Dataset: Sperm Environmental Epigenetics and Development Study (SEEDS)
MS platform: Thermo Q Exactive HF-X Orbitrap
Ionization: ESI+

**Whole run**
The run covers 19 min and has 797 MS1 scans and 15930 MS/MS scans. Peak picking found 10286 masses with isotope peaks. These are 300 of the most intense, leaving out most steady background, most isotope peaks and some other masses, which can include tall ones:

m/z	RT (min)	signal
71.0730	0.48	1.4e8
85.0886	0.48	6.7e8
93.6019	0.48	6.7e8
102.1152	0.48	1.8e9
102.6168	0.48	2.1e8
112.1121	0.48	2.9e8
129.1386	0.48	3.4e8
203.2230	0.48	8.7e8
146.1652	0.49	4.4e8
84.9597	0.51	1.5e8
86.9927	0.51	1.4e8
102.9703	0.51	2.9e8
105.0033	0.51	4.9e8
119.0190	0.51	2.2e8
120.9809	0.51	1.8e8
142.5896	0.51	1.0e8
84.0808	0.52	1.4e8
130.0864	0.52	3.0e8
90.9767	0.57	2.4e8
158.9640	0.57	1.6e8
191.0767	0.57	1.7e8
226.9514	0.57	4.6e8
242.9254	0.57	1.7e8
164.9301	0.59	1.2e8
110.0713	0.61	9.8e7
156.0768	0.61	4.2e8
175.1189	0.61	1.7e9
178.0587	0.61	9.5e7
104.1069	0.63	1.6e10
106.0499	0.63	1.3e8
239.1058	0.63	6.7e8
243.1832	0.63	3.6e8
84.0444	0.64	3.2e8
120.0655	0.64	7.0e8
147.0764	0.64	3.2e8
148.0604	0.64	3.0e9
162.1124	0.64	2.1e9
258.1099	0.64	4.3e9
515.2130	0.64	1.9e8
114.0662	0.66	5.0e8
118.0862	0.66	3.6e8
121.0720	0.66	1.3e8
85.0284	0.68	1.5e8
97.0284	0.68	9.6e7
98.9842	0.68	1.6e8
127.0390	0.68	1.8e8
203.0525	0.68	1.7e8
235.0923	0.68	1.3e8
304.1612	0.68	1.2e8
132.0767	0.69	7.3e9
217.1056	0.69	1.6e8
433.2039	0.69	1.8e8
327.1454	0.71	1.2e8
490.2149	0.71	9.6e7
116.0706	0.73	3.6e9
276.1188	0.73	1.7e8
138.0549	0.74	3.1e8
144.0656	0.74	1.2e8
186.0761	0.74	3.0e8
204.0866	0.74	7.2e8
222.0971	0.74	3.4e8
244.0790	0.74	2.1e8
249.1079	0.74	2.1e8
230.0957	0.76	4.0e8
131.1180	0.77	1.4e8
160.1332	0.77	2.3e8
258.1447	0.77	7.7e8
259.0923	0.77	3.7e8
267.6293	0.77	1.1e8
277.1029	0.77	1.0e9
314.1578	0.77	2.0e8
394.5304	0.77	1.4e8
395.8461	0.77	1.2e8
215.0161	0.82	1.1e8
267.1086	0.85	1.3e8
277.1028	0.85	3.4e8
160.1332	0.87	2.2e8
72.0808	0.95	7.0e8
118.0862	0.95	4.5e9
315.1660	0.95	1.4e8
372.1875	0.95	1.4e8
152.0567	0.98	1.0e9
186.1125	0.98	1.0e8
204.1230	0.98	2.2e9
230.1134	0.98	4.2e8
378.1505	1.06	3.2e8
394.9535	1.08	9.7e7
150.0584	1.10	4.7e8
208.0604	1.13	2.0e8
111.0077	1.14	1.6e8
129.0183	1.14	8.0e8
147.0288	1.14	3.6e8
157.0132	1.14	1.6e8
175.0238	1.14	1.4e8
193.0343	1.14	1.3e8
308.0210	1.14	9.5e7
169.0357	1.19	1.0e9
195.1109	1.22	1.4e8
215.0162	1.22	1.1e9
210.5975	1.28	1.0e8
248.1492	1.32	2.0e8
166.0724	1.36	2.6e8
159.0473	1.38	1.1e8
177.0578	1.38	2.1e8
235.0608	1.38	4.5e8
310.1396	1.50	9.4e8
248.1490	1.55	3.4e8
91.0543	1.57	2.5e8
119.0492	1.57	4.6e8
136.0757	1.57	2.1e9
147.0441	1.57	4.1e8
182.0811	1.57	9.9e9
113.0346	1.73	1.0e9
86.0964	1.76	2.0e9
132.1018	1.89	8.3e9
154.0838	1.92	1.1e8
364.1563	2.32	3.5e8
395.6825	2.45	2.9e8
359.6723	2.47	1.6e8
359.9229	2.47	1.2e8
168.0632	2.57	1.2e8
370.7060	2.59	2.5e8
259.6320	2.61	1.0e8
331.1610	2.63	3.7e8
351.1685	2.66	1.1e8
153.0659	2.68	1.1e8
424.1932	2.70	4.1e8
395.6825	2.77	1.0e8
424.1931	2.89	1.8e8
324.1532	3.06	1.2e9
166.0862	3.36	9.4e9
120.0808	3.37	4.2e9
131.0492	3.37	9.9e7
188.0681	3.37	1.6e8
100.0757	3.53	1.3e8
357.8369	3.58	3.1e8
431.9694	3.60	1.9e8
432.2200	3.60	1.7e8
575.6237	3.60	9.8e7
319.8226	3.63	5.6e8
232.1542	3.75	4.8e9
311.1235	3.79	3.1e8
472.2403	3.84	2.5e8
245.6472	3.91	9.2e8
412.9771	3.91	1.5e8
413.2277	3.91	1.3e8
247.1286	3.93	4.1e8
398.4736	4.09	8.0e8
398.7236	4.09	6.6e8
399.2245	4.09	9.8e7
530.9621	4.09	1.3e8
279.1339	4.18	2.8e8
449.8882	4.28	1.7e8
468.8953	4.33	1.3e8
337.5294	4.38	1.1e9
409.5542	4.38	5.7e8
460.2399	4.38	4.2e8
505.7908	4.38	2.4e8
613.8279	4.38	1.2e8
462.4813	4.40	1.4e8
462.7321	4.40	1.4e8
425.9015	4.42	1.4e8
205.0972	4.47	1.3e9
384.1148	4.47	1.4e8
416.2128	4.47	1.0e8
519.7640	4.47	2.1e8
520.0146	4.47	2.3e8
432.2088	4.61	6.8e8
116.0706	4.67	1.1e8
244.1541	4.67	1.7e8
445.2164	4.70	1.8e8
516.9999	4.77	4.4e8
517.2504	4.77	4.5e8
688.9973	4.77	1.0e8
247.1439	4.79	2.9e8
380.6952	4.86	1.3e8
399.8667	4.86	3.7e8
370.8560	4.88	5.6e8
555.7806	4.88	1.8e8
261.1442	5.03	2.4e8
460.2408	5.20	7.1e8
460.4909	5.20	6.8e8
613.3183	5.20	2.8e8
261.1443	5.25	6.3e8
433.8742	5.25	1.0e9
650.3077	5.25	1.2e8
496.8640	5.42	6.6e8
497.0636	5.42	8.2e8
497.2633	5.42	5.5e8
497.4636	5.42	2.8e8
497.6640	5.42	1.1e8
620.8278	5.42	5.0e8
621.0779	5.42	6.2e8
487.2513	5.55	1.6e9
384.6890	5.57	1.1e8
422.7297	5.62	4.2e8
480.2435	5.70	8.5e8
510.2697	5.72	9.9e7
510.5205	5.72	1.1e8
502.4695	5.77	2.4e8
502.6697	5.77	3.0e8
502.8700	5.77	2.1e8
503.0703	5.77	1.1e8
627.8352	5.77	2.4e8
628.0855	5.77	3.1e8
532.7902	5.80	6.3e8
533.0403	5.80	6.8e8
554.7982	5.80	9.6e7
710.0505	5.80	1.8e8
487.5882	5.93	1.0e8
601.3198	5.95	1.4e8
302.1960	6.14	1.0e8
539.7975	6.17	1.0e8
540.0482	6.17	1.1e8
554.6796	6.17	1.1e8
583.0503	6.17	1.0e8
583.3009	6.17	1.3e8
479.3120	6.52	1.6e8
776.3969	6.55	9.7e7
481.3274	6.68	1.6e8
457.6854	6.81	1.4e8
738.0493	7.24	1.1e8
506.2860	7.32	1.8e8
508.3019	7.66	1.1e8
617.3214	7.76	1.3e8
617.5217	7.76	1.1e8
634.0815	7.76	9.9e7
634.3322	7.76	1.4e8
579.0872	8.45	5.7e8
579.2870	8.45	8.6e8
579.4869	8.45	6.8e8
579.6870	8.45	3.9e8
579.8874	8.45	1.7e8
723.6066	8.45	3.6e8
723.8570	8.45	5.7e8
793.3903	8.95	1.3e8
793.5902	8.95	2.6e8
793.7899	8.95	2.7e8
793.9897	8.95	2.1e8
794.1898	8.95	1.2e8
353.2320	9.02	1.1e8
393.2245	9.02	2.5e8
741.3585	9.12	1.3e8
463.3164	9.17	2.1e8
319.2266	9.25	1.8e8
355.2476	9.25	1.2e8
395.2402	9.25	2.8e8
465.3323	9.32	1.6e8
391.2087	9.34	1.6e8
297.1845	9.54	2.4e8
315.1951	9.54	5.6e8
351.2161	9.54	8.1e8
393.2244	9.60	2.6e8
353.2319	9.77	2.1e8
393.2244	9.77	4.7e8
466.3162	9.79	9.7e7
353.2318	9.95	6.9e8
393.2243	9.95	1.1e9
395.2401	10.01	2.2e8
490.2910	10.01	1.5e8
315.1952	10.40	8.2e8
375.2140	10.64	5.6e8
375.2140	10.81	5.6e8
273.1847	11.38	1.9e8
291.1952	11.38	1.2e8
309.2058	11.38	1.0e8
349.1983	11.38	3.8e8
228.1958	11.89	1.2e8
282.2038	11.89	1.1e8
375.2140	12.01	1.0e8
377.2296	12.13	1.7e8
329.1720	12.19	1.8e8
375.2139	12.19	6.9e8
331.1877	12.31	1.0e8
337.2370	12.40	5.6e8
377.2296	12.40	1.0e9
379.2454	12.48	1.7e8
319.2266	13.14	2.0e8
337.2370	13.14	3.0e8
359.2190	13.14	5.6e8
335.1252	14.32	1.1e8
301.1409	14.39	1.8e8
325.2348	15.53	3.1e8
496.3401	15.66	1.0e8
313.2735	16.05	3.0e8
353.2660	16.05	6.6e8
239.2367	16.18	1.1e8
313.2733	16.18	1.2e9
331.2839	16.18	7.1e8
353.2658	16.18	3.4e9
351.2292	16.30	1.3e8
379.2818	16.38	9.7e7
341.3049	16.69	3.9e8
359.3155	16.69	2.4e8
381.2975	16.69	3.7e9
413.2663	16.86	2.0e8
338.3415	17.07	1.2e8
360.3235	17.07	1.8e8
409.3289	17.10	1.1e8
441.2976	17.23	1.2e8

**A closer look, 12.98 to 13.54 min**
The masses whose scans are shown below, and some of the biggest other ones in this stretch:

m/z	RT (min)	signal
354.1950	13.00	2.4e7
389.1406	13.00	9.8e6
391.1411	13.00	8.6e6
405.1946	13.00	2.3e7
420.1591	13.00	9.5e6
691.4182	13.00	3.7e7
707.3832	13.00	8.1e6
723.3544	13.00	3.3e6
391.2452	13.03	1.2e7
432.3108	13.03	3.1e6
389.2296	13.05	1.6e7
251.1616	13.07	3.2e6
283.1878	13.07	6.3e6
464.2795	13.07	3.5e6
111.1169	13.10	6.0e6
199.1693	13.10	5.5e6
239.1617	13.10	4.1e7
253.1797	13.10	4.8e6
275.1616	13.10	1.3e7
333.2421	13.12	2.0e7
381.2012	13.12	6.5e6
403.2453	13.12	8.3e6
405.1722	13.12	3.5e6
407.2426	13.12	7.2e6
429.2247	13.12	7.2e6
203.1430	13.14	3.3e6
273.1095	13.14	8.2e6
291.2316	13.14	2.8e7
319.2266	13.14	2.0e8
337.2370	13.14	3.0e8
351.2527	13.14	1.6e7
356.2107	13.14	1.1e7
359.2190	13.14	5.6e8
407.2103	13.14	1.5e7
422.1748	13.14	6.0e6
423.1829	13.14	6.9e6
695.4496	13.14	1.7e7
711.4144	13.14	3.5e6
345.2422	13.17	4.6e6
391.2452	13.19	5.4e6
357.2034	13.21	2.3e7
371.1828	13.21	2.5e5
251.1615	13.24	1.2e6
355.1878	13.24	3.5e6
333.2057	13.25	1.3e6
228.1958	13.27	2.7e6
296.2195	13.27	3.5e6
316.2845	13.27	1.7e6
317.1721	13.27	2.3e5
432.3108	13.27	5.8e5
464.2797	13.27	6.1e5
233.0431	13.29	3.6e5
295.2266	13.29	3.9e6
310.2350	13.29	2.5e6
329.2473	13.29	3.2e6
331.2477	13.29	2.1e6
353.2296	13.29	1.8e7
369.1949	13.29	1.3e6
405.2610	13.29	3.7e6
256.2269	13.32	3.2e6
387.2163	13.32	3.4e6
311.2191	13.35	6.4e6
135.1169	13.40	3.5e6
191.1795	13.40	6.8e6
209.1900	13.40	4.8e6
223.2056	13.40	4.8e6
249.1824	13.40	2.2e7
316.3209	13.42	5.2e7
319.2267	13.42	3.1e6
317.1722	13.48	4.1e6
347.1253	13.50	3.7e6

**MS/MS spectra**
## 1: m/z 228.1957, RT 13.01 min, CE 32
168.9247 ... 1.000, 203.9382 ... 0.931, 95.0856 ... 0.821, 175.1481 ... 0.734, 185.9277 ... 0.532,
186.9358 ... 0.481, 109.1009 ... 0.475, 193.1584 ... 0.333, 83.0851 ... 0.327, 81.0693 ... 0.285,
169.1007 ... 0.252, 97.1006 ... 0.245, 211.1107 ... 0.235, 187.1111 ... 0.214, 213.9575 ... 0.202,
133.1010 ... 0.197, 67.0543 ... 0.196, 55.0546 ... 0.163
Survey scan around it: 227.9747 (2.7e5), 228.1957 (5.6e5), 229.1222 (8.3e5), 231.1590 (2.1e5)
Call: The ion is C13H26NO2+.

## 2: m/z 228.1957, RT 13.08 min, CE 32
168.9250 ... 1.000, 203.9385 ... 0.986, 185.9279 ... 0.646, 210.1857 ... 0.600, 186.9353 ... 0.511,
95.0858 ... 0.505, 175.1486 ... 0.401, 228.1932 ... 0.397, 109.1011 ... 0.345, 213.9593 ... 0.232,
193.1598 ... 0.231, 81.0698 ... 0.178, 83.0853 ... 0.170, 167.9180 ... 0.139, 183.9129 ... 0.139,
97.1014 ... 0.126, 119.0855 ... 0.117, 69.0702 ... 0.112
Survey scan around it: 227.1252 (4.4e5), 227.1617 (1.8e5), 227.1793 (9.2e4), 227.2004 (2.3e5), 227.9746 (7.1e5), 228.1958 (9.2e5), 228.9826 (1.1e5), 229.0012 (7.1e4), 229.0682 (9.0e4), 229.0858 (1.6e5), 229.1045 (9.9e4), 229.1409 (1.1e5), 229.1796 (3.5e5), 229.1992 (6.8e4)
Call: The ion is C13H26NO2+.

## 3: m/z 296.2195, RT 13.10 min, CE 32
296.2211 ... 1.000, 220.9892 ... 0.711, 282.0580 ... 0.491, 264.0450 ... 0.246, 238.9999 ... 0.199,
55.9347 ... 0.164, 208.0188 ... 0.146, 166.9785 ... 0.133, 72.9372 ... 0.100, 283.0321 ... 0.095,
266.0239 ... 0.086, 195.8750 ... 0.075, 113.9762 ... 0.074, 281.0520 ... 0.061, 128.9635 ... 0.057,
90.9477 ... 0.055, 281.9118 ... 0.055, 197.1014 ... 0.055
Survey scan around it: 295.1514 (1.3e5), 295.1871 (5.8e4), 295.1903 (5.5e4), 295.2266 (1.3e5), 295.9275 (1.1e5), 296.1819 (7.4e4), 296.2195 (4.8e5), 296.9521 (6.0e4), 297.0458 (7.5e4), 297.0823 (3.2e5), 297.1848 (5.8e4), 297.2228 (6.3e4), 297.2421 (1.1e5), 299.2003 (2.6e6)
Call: Reads as inorganic or metal-containing ion. A better scan would help confirm this. (p = 0.78)

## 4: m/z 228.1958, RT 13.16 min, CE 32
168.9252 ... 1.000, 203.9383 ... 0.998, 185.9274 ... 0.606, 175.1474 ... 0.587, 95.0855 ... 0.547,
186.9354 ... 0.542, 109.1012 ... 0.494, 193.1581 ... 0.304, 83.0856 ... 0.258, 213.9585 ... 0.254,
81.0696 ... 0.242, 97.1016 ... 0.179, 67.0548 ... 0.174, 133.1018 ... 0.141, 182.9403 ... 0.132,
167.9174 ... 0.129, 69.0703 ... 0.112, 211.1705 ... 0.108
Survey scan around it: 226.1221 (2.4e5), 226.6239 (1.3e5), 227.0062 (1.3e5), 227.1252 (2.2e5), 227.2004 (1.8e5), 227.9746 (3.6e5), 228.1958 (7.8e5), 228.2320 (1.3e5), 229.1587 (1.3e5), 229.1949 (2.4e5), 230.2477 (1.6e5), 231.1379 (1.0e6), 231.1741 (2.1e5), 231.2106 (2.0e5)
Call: The ion is C13H26NO2+.

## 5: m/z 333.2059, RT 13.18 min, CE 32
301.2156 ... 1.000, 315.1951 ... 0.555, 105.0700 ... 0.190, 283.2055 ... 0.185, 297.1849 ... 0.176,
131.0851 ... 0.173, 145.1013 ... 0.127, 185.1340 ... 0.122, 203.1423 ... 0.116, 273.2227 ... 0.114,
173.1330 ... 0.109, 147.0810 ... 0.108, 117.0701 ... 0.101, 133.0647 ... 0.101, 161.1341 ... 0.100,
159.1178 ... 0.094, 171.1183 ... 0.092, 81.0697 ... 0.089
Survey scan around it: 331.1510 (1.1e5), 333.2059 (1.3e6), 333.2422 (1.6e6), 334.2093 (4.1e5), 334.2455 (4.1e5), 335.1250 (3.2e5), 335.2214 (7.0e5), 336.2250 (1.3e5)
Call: The ion is C20H29O4+. Possibly formed in the source. (p = 1.00) The spectrum may be mixed.
Peak assignments:
- 315.1951 C20H27O3+ (loss of H2O)
- 297.1849 C20H25O2+ (loss of 2 H2O)
- 203.1423 C14H19O+ (loss of C6H10O3)
- 173.1330 C13H17+ (loss of C7H12O4)
- 159.1178 C12H15+ (loss of C8H14O4)
- 147.0810 C10H11O+ (loss of C10H18O3)
- 145.1013 C11H13+ (loss of C9H16O4)
- 133.0647 C9H9O+
- 131.0851 C10H11+
- 117.0701 C9H9+
- 105.0700 C8H9+
- 81.0697 C6H9+

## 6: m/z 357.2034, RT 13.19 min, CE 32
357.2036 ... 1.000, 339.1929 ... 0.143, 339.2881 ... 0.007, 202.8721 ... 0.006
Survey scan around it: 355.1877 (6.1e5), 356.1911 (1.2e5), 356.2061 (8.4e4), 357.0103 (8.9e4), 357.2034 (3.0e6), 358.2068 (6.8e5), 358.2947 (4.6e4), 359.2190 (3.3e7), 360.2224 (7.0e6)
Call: Best ion formula, uncertain: C20H30NaO4+. A better scan would help confirm this. (p = 0.76).
Peak assignments:
- 357.2036 C20H30NaO4+ precursor
- 339.1929 C20H28NaO3+ (loss of H2O)

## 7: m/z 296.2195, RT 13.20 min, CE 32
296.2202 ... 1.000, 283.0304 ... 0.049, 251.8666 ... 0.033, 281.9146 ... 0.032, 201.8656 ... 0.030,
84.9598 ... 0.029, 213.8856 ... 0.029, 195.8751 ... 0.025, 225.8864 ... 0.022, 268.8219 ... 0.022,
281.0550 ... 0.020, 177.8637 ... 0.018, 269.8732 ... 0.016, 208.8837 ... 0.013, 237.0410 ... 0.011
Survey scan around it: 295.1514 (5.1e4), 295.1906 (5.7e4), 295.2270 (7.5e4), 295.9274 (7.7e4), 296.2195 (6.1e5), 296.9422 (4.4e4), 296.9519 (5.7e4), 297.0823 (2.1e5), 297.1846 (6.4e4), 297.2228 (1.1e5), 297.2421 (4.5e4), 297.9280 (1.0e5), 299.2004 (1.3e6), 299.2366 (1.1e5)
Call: Reads as inorganic or metal-containing ion. (p = 0.80)

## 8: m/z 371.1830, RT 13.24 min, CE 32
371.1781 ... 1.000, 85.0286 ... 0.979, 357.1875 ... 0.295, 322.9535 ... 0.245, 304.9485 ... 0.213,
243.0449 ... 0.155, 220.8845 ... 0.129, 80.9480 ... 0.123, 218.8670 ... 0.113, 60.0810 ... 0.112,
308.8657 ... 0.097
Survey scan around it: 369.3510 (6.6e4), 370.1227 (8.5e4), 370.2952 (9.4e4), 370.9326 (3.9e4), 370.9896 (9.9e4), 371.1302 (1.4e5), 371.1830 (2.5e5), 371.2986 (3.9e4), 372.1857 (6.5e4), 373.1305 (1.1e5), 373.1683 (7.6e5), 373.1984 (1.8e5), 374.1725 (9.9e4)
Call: By mass alone: 85.0286 C4H5O2+, 60.0810 C3H10N+. Possible markers: 85.0286 (the acylcarnitine marker). The spectrum may be mixed.

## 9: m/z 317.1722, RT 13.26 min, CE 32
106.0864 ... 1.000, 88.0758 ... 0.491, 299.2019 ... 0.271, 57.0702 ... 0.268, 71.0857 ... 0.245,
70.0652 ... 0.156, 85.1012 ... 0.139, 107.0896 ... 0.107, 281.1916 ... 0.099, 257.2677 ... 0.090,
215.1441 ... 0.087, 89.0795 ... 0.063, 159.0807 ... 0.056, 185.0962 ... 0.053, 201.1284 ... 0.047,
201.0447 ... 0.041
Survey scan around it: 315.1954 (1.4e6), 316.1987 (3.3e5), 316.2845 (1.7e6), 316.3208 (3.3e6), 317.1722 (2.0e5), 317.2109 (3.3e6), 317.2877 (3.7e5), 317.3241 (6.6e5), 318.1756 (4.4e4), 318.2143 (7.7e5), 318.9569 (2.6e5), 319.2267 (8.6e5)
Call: By mass alone: 106.0864 C4H12NO2+, 88.0758 C4H10NO+, 85.1012 C6H13+, 71.0857 C5H11+, 70.0652 C4H8N+, 57.0702 C4H9+. Possible markers: 70.0652 (proline immonium). The spectrum may be mixed.

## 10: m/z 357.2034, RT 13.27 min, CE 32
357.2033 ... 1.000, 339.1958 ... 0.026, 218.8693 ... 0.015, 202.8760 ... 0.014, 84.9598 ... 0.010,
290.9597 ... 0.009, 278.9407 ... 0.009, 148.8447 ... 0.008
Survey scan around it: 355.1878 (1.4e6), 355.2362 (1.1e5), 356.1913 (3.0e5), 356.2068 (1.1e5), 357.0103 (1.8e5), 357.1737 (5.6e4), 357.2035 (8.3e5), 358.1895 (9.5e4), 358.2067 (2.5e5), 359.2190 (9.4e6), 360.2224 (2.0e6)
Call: Best ion formula, uncertain: C20H30NaO4+. A better scan would help confirm this.

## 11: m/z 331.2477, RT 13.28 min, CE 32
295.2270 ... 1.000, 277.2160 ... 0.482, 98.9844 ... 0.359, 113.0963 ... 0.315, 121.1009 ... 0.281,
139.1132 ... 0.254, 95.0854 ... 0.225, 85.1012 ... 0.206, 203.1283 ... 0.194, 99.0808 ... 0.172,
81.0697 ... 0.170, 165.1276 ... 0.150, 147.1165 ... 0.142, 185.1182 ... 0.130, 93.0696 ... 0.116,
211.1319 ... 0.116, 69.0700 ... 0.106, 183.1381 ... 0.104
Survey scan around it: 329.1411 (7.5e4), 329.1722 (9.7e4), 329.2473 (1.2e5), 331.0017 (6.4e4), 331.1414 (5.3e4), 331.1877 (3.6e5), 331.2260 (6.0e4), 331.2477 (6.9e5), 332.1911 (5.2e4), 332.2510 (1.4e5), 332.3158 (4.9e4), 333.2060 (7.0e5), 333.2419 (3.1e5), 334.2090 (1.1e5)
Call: Ion C18H35O5+, likely [M+H]+ of C18H34O5; structure open. (p = 0.87).
Peak assignments:
- 295.2270 C18H31O3+ (loss of 2 H2O)
- 277.2160 C18H29O2+ (loss of 3 H2O)
- 203.1283 C10H19O4+ (loss of C8H16O)
- 185.1182 C10H17O3+ (loss of C8H18O2)
- 183.1381 C11H19O2+ (loss of C7H16O3)
- 165.1276 C11H17O+
- 147.1165 C11H15+
- 121.1009 C9H13+
- 113.0963 C7H13O+
- 99.0808 C6H11O+
- 95.0854 C7H11+
- 93.0696 C7H9+
- 85.1012 C6H13+
- 81.0697 C6H9+
- 69.0700 C5H9+

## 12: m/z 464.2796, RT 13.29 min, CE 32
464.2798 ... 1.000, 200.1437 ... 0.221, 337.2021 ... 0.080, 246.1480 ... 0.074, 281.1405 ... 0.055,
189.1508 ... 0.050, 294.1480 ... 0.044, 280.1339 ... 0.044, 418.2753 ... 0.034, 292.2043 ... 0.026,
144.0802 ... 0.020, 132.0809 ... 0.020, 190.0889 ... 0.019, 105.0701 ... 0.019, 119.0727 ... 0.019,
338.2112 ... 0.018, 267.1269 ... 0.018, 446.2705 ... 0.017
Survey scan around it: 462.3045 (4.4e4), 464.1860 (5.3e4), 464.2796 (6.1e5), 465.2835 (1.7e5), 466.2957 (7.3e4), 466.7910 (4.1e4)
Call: Ion C29H38NO4+, likely [M+H]+ of C29H37NO4; structure open. (p = 0.88).
Peak assignments:
- 464.2798 C29H38NO4+ precursor
- 446.2705 C29H36NO3+ (loss of H2O)
- 418.2753 C28H36NO2+ (loss of CH2O2)
- 338.2112 C22H28NO2+ (loss of C7H10O2)
- 294.1480 C19H20NO2+ (loss of C10H18O2)
- 292.2043 C18H28O3+•
- 281.1405 C18H19NO2+•
- 280.1339 C18H18NO2+ (loss of C11H20O2)
- 246.1480 C15H20NO2+
- 200.1437 C14H18N+
- 189.1508 C13H19N+•
- 144.0802 C10H10N+
- 132.0809 C9H10N+
- 105.0701 C8H9+

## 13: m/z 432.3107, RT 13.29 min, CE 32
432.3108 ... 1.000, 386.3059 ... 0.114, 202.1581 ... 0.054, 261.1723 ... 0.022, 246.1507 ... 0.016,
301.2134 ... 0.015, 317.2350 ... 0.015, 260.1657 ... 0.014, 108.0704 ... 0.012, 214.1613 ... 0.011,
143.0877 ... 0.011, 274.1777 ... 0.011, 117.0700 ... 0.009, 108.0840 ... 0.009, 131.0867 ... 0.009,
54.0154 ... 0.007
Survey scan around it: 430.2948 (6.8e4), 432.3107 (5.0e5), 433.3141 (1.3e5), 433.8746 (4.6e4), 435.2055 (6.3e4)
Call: The ion is C26H42NO4+. A better scan would help confirm this. (p = 0.96).
Peak assignments:
- 432.3108 C26H42NO4+ precursor
- 386.3059 C25H40NO2+ (loss of CH2O2)
- 317.2350 C20H31NO2+•
- 261.1723 C16H23NO2+•
- 117.0700 C9H9+

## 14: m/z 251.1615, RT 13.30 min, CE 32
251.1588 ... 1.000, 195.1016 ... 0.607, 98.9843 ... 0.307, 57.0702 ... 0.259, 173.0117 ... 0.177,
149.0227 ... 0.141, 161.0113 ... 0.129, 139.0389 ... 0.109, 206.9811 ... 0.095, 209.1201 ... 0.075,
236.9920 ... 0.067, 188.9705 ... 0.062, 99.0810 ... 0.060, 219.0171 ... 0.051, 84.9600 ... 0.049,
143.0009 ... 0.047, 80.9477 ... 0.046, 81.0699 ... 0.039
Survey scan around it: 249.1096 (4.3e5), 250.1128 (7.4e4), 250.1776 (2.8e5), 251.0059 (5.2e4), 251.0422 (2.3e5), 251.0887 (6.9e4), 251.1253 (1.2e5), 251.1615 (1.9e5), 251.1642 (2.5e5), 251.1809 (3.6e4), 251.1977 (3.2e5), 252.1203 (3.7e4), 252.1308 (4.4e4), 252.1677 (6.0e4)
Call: By mass alone: 99.0810 C6H11O+, 81.0699 C6H9+, 57.0702 C4H9+. The spectrum may be mixed.

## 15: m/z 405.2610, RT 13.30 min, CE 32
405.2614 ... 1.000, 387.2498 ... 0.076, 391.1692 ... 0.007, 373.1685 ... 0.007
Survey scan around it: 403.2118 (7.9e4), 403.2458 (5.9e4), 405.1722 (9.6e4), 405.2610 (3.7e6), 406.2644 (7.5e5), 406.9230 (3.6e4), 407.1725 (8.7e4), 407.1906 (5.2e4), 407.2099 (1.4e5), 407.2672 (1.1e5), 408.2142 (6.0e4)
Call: Best ion formula, uncertain: C22H38NaO5+. (p = 0.78).
Ranked candidates for C22H38O5 [M+Na]+:
- 0.16 misoprostol, CCCCC(C)(O)CC=CC1C(O)CC(=O)C1CCCCCCC(=O)OC
- 0.09 15(R)-15-methyl Prostaglandin F2-alpha methyl ester, CCCCCC(C)(O)C=CC1C(O)CC(O)C1CC=CCCCC(=O)OC
- 0.75 none of these
Peak assignments:
- 405.2614 C22H38NaO5+ precursor
- 387.2498 C22H36NaO4+ (loss of H2O)

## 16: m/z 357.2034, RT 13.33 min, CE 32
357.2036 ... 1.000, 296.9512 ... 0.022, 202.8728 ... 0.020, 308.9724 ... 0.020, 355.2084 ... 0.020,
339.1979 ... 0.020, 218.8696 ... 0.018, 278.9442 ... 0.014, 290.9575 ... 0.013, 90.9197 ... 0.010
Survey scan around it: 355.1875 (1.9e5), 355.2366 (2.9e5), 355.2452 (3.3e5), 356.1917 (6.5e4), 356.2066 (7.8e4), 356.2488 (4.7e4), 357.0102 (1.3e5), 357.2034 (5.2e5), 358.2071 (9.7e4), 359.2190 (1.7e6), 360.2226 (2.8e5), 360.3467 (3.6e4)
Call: Best ion formula, uncertain: C20H30NaO4+. A better scan would help confirm this.

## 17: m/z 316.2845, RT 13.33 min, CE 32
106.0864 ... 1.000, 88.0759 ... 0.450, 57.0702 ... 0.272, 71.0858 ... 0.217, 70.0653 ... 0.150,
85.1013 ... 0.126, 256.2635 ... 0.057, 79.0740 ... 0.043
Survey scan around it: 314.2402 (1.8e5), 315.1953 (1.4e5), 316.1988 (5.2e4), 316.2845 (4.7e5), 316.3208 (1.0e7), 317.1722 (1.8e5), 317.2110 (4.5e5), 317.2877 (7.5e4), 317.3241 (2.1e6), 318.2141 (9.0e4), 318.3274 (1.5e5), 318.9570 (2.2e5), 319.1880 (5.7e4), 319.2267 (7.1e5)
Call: Ion C18H38NO3+, likely [M+H]+ of C18H37NO3; structure open. (p = 0.70) The spectrum may be mixed.
Ranked candidates for C18H37NO3 [M+H]+:
- 0.25 N,N-bis(2-hydroxyethyl)tetradecanamide, CCCCCCCCCCCCCC(=O)N(CCO)CCO
- 0.75 none of these
Peak assignments:
- 256.2635 C16H34NO+ (loss of C2H4O2)
- 106.0864 C4H12NO2+
- 88.0759 C4H10NO+
- 85.1013 C6H13+
- 71.0858 C5H11+
- 70.0653 C4H8N+
- 57.0702 C4H9+

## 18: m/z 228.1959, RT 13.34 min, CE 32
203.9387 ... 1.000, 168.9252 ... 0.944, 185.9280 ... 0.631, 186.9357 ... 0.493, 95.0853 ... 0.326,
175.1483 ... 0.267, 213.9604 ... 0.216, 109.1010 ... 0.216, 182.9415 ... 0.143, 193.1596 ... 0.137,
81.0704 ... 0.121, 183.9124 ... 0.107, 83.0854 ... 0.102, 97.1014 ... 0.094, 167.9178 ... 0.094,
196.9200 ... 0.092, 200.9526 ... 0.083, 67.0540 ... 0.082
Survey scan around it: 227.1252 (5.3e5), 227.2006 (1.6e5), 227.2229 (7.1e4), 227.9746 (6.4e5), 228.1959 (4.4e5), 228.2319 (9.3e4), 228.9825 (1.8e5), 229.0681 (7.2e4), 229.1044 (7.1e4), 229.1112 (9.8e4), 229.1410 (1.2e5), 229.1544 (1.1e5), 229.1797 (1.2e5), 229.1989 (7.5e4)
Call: The ion is C13H26NO2+. A better scan would help confirm this. Some main peaks are unassigned, so the spectrum may be mixed. The spectrum may be mixed.

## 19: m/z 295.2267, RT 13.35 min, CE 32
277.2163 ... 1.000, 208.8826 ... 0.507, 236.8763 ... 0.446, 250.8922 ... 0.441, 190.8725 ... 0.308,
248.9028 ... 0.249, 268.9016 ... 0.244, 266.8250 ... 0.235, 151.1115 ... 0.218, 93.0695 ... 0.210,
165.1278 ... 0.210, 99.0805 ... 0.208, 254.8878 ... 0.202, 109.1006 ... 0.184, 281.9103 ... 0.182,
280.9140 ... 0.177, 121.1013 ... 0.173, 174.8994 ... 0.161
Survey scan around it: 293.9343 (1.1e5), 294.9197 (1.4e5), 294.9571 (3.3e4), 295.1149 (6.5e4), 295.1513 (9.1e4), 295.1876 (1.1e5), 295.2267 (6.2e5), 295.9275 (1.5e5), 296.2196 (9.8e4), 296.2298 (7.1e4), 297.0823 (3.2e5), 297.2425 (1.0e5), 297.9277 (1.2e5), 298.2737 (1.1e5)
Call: Appears at about the same time as scan 11, and the two masses fit one molecule, C18H34O5, as [M+H]+ there and [M+H-2H2O]+ here. Going by this scan only: Losses from the precursor: H2O to 277.2163. By mass alone: 165.1278 C11H17O+, 151.1115 C10H15O+, 121.1013 C9H13+, 99.0805 C6H11O+, 93.0695 C7H9+.

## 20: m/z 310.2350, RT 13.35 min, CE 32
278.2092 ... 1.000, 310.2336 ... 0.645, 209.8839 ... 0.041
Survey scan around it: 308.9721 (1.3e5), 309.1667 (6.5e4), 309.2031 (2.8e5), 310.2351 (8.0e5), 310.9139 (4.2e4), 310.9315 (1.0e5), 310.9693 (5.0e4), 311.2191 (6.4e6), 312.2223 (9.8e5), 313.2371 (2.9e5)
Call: Tentative formulas, best first: C16H33NNaO3+ 0.08. Losses from the precursor: CH4O to 278.2092.

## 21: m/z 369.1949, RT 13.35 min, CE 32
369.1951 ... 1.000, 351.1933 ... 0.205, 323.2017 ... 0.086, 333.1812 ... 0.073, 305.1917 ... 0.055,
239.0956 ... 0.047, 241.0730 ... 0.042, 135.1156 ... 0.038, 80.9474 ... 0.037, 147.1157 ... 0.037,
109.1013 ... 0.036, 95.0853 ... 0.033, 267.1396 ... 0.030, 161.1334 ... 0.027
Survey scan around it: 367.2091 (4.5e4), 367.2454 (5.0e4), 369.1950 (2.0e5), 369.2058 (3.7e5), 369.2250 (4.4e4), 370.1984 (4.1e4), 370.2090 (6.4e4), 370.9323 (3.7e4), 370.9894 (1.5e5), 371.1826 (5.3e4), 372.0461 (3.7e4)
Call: By mass alone: 109.1013 C8H13+, 95.0853 C7H11+. The spectrum may be mixed.

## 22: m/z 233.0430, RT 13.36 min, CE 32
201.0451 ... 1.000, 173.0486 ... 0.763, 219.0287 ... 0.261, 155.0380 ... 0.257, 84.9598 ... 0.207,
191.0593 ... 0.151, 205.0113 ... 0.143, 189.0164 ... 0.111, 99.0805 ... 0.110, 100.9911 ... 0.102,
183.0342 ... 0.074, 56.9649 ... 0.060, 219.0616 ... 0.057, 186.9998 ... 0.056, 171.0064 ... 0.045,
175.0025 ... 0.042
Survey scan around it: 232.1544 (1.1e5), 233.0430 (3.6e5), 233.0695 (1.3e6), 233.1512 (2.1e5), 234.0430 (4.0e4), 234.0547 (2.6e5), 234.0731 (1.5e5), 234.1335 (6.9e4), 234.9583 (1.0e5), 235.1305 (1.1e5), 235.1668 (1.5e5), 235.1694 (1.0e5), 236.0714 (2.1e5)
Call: No confident match or formula. The spectrum may be mixed.

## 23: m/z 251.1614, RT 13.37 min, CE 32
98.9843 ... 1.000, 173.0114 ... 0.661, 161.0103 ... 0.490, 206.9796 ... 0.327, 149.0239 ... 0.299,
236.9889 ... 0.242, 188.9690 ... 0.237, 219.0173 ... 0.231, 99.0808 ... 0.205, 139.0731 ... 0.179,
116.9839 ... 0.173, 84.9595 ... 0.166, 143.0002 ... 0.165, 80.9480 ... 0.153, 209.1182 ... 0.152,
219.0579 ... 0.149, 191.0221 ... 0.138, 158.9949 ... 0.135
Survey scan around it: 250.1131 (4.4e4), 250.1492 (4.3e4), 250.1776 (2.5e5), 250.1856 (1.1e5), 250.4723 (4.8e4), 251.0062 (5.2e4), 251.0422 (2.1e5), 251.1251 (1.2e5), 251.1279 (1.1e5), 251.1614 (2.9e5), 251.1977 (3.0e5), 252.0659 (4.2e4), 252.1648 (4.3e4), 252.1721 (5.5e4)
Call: Best ion formula, uncertain: C13H24NaO3+. This ion alone may not settle the call. The spectrum may be mixed.

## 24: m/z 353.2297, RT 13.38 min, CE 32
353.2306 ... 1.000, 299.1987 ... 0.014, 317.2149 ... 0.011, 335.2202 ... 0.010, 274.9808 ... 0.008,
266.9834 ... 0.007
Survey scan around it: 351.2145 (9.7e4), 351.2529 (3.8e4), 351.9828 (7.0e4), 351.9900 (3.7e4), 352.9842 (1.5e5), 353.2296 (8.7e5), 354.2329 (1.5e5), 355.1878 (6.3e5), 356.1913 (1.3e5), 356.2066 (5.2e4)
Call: Appears at about the same time as scan 11, and together they fit one molecule, C18H34O5, as [M+H]+ there and [M+Na]+ here. So this ion is probably C18H34NaO5+.

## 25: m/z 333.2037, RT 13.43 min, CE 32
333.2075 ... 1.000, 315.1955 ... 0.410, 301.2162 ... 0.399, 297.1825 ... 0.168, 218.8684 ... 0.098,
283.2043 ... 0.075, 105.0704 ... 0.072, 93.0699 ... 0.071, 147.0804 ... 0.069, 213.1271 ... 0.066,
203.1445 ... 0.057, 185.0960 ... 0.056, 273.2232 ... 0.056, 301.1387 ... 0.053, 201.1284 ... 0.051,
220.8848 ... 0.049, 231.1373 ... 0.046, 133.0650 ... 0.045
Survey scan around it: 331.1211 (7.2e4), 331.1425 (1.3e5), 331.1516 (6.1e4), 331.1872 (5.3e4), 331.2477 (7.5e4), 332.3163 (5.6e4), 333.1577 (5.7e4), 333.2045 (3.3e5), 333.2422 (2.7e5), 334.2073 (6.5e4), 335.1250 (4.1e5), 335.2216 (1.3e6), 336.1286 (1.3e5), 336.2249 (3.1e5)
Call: Losses from the precursor: 2 H2O to 297.1825. By mass alone: 105.0704 C8H9+, 93.0699 C7H9+.

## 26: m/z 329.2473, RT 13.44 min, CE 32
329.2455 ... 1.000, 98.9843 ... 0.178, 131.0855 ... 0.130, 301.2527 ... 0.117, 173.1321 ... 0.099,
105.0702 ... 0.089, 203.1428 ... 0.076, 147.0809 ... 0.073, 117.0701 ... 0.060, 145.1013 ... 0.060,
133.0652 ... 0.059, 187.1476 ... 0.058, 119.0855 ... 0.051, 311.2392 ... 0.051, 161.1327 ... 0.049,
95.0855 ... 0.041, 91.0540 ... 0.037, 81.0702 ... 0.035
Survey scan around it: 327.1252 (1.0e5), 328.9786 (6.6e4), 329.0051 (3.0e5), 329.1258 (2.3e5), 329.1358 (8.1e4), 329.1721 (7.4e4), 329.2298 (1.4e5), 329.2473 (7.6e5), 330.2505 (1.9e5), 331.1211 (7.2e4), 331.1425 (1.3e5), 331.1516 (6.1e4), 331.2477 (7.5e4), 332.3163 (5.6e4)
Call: Losses from the precursor: CO to 301.2527. By mass alone: 173.1321 C13H17+, 161.1327 C12H17+, 145.1013 C11H13+, 131.0855 C10H11+, 119.0855 C9H11+, 117.0701 C9H9+, 105.0702 C8H9+, 95.0855 C7H11+, 91.0540 C7H7+, 81.0702 C6H9+. Possible markers: 91.0540 (benzyl or tropylium). The spectrum may be mixed.

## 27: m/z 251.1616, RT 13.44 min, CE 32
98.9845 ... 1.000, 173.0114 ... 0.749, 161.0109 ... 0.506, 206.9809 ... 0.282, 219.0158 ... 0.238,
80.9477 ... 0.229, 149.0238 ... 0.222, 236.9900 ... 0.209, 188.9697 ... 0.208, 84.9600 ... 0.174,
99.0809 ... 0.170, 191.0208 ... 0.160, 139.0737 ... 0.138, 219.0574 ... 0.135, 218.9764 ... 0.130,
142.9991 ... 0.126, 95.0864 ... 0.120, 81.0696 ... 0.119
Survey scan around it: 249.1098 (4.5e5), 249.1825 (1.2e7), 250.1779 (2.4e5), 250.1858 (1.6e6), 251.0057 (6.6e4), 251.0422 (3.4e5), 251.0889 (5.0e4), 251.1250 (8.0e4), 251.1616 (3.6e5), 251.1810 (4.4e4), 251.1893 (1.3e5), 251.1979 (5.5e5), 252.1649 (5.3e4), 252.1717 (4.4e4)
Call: By mass alone: 99.0809 C6H11O+, 81.0696 C6H9+. The spectrum may be mixed.

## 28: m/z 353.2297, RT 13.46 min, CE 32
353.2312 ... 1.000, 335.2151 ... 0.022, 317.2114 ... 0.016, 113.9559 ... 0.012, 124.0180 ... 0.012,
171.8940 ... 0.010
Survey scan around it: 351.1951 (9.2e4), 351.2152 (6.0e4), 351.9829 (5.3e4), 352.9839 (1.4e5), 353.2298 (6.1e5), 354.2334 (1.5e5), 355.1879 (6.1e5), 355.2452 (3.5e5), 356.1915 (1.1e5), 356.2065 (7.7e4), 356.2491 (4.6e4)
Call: Elutes with scan 11, and the two masses fit one molecule, C18H34O5, as [M+H]+ there and [M+Na]+ here. So this ion is probably C18H34NaO5+.

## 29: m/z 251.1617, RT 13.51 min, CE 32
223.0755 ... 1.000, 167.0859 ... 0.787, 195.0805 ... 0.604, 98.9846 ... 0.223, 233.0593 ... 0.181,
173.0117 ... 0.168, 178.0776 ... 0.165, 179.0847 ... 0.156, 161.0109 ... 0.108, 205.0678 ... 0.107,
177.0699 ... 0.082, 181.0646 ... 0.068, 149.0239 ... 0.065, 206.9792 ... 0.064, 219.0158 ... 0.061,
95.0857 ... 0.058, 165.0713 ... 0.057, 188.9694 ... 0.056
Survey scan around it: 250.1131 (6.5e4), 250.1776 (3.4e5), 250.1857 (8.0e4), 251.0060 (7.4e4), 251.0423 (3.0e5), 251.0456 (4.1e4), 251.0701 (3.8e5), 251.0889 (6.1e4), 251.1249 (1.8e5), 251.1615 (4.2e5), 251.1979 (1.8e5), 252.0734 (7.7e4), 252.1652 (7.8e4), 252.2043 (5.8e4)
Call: Best ion formula, uncertain: C13H24NaO3+. This ion alone may not settle the call. Some main peaks are unassigned, so the spectrum may be mixed. The spectrum may be mixed.

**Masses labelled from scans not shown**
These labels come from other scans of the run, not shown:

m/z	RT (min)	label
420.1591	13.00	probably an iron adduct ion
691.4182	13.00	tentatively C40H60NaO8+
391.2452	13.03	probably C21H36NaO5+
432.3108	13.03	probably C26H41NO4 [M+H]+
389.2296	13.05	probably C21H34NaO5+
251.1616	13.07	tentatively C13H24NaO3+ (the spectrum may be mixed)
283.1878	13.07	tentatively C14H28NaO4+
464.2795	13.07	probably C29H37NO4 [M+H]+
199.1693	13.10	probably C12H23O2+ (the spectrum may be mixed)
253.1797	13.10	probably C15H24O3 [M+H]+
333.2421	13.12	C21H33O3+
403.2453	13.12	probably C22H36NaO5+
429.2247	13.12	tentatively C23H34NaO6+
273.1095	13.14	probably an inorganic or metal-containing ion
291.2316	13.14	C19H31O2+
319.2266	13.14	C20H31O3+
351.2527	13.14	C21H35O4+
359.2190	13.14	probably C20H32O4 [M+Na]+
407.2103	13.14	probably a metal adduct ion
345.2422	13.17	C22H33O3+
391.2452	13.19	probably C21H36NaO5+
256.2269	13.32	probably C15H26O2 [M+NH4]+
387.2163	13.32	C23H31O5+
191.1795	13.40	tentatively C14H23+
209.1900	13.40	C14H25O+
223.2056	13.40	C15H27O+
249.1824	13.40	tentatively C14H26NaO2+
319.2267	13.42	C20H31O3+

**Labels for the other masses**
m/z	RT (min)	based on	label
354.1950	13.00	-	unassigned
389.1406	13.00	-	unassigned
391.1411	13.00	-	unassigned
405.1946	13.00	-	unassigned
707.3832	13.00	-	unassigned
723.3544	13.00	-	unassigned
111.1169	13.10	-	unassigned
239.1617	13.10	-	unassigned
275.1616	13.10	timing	probably [M+Na]+ of the molecule that gives 253.1797 (C15H24O3)
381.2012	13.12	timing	probably [M+2Na-H]+ of the molecule that gives 359.2190 (C20H32O4)
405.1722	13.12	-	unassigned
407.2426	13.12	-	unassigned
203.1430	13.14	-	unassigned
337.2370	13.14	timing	probably [M+H]+ of the molecule that gives 359.2190 (C20H32O4)
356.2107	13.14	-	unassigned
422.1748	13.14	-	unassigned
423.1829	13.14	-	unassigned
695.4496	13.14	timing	probably [2M+Na]+ of the molecule that gives 359.2190 (C20H32O4)
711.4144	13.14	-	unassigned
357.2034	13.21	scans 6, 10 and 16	tentatively C20H30NaO4+
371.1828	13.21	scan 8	unassigned
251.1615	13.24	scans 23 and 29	tentatively C13H24NaO3+ (the spectrum may be mixed)
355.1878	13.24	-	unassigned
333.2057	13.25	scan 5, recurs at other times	C20H29O4+ (the spectrum may be mixed) (perhaps background, or a peak's tail)
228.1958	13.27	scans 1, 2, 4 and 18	probably C13H26NO2+
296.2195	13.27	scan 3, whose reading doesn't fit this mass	unassigned
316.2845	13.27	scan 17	probably C18H37NO3 [M+H]+ (the spectrum may be mixed)
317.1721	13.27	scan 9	unassigned
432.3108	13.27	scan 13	probably C26H42NO4+
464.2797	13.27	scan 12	probably C29H37NO4 [M+H]+
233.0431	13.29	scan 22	unassigned
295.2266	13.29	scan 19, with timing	probably [M+H-2H2O]+ of the molecule that gives 331.2477 (C18H34O5)
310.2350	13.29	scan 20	unassigned
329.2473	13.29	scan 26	unassigned
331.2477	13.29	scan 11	probably C18H34O5 [M+H]+
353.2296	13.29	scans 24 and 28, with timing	probably [M+Na]+ of the molecule that gives 331.2477 (C18H34O5)
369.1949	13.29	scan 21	unassigned
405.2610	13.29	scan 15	tentatively C22H38NaO5+
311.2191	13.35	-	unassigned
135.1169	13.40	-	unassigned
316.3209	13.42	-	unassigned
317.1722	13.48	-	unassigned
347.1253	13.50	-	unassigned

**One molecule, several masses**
- At 13.10 min, 2 masses probably come from one molecule, C15H24O3: 253.1797 [M+H]+ and 275.1616 [M+Na]+.
- At 13.14 min, 4 masses probably come from one molecule, C20H32O4: 359.2190 [M+Na]+, 337.2370 [M+H]+, 381.2012 [M+2Na-H]+ and 695.4496 [2M+Na]+.
- At 13.29 min, 3 masses probably come from one molecule, C18H34O5: 331.2477 [M+H]+, 353.2296 [M+Na]+ and 295.2266 [M+H-2H2O]+.